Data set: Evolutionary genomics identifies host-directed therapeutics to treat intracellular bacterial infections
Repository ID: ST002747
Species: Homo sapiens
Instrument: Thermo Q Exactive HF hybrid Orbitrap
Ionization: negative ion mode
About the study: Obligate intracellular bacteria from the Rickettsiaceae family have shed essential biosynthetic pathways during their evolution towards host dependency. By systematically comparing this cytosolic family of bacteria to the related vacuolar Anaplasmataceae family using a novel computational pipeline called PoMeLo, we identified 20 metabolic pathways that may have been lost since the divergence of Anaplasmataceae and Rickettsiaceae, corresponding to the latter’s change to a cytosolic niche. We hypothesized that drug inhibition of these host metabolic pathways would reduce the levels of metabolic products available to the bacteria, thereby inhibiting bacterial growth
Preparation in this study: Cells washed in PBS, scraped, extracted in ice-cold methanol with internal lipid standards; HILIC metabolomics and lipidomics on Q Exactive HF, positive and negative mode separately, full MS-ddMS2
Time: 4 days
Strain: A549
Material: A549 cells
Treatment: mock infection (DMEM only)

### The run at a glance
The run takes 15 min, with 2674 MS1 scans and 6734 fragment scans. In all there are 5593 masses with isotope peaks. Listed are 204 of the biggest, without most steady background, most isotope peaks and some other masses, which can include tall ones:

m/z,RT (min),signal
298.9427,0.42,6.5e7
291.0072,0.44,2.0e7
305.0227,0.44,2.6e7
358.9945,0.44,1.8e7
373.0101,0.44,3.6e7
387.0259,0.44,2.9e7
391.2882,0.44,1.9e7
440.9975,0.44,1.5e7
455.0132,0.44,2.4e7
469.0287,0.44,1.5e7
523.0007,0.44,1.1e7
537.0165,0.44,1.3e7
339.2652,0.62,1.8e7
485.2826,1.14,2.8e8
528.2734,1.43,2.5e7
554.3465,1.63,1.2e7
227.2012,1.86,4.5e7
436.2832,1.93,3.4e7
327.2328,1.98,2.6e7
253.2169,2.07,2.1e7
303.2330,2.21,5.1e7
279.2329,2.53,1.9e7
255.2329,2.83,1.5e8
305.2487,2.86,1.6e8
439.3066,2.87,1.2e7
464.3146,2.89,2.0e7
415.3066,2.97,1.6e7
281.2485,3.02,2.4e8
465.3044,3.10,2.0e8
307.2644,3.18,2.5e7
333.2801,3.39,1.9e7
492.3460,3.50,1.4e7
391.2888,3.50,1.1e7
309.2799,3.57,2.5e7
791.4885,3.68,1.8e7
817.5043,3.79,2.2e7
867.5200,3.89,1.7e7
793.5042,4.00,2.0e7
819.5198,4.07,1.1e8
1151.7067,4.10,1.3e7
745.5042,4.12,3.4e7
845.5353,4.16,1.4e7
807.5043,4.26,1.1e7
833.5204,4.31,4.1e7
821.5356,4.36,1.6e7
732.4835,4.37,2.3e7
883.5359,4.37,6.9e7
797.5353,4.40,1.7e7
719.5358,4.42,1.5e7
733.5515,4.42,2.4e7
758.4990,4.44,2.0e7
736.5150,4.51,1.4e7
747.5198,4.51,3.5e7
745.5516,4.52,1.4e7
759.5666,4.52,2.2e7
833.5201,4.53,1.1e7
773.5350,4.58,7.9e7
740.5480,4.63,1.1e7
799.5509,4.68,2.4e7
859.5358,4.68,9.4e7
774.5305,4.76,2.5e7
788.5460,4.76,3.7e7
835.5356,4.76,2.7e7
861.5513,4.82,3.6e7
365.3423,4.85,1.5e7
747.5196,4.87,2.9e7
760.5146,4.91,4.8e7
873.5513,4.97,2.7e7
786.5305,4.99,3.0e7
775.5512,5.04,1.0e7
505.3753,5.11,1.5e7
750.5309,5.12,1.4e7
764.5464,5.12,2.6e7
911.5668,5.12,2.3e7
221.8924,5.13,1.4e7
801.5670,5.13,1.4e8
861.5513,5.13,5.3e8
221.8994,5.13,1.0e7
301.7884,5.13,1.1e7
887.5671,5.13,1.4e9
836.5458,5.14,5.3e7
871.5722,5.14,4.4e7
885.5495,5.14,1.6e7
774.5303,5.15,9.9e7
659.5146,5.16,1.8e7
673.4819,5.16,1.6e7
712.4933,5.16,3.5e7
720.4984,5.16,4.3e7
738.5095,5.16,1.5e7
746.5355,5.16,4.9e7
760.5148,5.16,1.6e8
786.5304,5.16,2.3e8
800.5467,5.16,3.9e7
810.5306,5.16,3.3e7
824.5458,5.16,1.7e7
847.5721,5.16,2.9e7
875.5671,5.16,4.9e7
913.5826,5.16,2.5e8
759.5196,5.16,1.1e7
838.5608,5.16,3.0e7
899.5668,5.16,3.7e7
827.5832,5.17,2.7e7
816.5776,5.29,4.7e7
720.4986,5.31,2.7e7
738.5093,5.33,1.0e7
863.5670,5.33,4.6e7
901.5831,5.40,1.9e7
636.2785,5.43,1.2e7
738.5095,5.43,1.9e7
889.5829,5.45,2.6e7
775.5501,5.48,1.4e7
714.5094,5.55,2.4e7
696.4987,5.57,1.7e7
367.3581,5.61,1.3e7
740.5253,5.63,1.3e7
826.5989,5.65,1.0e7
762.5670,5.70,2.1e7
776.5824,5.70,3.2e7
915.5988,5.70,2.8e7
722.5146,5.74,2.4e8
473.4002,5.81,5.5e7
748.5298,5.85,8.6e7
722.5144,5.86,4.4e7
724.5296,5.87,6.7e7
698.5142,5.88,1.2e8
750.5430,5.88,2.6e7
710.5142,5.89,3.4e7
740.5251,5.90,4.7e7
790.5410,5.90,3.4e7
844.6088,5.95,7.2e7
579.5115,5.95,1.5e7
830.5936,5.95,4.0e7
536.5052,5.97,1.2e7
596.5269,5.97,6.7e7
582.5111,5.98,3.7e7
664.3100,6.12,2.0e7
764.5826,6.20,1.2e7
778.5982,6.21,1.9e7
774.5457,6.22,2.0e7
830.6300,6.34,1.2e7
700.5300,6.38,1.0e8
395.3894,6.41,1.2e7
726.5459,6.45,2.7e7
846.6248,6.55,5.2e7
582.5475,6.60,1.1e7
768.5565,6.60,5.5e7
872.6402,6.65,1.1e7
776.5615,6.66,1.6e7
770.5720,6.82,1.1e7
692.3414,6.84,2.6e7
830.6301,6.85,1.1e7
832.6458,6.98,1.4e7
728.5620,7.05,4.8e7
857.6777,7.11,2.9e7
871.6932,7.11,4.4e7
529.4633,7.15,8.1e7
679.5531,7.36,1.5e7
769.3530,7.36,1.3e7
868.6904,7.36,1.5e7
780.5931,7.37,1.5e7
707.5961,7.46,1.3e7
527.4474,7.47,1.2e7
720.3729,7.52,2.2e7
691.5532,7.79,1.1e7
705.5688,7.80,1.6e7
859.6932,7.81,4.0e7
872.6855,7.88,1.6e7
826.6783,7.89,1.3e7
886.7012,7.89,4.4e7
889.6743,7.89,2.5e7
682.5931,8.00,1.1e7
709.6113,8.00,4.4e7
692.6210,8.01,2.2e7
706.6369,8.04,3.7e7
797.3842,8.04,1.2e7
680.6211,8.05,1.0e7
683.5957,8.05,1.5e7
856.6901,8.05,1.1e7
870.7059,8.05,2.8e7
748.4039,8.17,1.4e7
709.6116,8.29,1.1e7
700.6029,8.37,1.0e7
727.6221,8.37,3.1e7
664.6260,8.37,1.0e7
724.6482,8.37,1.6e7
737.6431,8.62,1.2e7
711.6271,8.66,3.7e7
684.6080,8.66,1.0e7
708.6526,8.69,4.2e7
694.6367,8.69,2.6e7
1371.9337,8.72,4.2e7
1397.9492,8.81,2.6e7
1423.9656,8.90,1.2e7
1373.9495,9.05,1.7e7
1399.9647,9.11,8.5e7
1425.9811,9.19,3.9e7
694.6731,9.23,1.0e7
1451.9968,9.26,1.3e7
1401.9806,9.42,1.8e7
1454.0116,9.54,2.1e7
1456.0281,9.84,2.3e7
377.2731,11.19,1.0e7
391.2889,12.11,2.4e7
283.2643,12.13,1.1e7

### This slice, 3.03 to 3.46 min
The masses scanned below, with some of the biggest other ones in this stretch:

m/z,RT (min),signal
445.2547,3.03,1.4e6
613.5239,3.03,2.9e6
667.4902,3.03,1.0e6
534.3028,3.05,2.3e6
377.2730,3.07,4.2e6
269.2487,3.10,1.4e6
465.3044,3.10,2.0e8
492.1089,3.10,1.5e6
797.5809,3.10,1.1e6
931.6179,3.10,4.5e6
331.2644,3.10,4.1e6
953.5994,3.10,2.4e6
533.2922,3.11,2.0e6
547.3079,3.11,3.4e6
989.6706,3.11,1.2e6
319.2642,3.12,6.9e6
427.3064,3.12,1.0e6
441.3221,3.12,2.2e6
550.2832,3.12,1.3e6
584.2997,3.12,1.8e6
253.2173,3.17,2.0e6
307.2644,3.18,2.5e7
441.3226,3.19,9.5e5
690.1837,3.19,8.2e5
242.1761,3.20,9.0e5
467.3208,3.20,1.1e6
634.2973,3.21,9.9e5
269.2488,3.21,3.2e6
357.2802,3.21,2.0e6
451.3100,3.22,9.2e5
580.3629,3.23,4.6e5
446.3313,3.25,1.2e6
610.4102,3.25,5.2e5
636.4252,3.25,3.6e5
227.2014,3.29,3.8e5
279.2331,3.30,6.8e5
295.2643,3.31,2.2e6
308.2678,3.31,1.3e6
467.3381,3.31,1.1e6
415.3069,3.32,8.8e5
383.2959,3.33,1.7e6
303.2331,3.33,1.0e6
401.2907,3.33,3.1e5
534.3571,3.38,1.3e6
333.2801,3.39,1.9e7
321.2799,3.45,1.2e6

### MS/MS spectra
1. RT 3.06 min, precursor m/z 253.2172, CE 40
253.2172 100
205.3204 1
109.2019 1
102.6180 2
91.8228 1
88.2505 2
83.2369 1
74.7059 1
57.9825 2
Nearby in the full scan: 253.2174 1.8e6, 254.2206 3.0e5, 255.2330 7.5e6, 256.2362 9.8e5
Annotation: Best ion formula, uncertain: C16H29O2-. A better scan would help confirm this.

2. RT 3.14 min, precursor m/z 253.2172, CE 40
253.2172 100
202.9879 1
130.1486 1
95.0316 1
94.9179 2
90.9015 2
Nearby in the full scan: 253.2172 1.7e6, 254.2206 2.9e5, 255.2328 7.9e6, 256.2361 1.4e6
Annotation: Best ion formula, uncertain: C16H29O2-. A better scan would help confirm this.

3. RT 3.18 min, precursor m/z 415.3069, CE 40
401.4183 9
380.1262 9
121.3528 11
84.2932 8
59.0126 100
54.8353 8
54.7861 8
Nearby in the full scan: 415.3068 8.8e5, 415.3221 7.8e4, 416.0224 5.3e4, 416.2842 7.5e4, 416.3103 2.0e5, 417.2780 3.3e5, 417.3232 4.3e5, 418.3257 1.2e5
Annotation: Best ion formula, uncertain: C23H43O6-.

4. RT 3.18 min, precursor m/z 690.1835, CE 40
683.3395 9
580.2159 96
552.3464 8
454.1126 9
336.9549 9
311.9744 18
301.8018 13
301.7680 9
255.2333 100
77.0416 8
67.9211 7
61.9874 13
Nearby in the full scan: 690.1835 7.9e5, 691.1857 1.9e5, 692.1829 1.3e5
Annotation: Formula candidates: C27H38N3O14P2- 0.13.

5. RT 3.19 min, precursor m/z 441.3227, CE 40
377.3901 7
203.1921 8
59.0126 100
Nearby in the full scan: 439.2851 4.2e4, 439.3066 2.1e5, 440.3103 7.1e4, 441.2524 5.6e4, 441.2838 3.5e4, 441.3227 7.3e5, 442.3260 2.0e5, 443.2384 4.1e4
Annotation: Best ion formula, uncertain: C25H45O6-.

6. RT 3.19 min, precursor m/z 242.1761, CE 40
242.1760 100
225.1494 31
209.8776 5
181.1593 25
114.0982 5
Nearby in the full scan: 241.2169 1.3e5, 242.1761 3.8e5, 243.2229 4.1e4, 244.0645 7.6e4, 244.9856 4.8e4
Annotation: Ion C13H24NO3-, likely [M-H]- of C13H25NO3; structure open. (p = 0.76).
Annotated peaks: 181.1593 C12H21O- (CH3NO2 lost) | 225.1494 C13H21O3- (NH3 lost) | 242.1760 C13H24NO3- precursor

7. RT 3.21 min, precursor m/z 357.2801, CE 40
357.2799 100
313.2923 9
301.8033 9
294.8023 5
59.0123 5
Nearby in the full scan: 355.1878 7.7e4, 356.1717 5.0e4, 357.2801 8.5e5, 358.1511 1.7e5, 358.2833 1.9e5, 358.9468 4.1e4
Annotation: Composition C24H37O2-; not identified further. A better scan would help confirm this.

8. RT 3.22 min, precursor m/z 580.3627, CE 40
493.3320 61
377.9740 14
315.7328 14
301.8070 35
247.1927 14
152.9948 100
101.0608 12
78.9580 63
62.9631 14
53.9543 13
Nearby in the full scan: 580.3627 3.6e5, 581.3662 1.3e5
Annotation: A weak lead: LPS 22:0, C28H56NO9P, [M-H]-.

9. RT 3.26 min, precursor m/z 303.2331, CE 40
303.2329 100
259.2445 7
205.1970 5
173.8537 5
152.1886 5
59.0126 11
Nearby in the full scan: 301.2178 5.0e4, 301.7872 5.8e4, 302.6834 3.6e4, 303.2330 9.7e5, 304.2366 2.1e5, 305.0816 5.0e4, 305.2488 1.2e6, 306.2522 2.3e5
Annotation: Ion C20H31O2-, likely [M-H]- of C20H32O2; structure open.

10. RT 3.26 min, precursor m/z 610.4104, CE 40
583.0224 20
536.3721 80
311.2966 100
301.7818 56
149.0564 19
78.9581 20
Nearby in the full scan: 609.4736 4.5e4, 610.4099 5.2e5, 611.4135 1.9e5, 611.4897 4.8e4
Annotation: Composition C30H61NO9P-; not identified further. A better scan would help confirm this.

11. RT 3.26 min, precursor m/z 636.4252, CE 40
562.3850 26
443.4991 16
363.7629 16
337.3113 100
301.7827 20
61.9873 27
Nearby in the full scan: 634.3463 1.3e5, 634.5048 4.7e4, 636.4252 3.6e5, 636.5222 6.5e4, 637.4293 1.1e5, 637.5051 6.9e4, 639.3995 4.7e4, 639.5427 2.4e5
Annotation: Composition C32H63NO9P-; not identified further. (p = 0.92).
Annotated peaks: 337.3113 C22H41O2-

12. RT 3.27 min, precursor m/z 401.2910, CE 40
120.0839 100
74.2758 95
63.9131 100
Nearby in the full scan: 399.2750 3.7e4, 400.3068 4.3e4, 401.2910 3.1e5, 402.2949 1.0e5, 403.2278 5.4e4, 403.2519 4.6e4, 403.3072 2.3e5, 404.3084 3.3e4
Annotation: Best ion formula, uncertain: C22H41O6-. A better scan would help confirm this. Much of the strong signal is not assigned to this ion.

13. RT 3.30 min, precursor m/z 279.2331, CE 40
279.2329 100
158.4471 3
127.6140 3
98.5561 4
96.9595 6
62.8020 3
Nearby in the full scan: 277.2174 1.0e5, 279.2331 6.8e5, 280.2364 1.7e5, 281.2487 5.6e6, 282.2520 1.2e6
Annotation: Composition C18H31O2-; not identified further. A better scan would help confirm this.

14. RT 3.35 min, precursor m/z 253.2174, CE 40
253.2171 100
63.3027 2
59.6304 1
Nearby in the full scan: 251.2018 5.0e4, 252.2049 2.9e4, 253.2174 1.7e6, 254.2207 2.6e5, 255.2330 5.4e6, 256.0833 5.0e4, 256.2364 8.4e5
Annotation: Best ion formula, uncertain: C16H29O2-. A better scan would help confirm this.

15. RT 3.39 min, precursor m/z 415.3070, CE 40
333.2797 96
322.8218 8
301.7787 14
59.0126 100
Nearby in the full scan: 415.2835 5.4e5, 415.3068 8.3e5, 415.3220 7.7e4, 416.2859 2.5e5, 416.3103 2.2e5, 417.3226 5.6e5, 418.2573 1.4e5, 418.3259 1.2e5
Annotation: Best ion formula, uncertain: C23H43O6-. A better scan would help confirm this.

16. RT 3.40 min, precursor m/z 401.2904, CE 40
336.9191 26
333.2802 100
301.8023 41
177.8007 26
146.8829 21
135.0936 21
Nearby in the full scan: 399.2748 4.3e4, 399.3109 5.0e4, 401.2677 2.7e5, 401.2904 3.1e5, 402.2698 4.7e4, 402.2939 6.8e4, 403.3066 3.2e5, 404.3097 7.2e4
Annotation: Best ion formula, uncertain: C22H41O6-. A better scan would help confirm this.

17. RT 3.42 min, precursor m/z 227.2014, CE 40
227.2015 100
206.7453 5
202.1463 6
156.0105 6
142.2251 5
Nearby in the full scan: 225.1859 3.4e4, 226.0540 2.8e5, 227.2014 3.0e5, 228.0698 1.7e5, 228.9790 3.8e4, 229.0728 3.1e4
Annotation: Best ion formula, uncertain: C14H27O2-. May be an in-source fragment.

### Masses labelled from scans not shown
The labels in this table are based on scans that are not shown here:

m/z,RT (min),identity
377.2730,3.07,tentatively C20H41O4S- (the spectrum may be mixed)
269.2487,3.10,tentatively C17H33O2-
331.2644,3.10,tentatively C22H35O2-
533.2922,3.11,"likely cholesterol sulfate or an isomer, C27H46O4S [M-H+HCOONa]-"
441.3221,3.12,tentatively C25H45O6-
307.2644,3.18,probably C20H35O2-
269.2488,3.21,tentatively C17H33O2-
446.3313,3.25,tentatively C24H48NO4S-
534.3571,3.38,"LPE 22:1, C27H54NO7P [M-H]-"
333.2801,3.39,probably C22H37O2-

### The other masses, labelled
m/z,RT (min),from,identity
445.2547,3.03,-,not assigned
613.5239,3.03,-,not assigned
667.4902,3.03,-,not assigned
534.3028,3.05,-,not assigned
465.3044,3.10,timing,probably [M-H]- of the molecule that gives 533.2922 (likely cholesterol sulfate or an isomer)
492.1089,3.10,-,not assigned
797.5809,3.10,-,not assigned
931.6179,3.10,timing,probably [2M-H]- of the molecule that gives 533.2922 (likely cholesterol sulfate or an isomer)
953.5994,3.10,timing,probably [2M+Na-2H]- of the molecule that gives 533.2922 (likely cholesterol sulfate or an isomer)
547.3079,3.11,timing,probably [M-H+CH3COONa]- of the molecule that gives 533.2922 (likely cholesterol sulfate or an isomer)
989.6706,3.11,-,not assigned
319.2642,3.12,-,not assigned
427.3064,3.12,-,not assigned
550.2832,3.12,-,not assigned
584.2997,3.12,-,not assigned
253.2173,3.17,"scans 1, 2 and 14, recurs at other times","tentatively C16H29O2- (perhaps background, or a peak's tail)"
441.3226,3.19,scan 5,tentatively C25H45O6-
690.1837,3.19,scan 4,not assigned
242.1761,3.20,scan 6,probably C13H25NO3 [M-H]-
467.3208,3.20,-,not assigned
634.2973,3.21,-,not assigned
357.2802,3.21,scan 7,probably C24H37O2-
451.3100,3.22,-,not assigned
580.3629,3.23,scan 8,"tentatively LPS 22:0, C28H56NO9P [M-H]-"
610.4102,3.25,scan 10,probably C30H61NO9P-
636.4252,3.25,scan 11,C32H63NO9P-
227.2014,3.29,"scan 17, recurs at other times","tentatively C14H27O2- (perhaps background, or a peak's tail)"
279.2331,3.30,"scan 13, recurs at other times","probably C18H31O2- (perhaps background, or a peak's tail)"
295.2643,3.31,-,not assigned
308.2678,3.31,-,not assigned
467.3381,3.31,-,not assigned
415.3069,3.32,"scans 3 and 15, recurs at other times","tentatively C23H43O6- (perhaps background, or a peak's tail)"
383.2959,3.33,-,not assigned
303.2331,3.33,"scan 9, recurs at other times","probably C20H32O2 [M-H]- (perhaps background, or a peak's tail)"
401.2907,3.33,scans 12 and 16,tentatively C22H41O6- (the spectrum may be mixed)
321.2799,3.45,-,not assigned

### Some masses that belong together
- At 3.11 min, 5 masses probably come from one molecule, likely cholesterol sulfate or an isomer (C27H46O4S): 533.2922 [M-H+HCOONa]-, 465.3044 [M-H]-, 547.3079 [M-H+CH3COONa]-, 931.6179 [2M-H]- and 953.5994 [2M+Na-2H]-.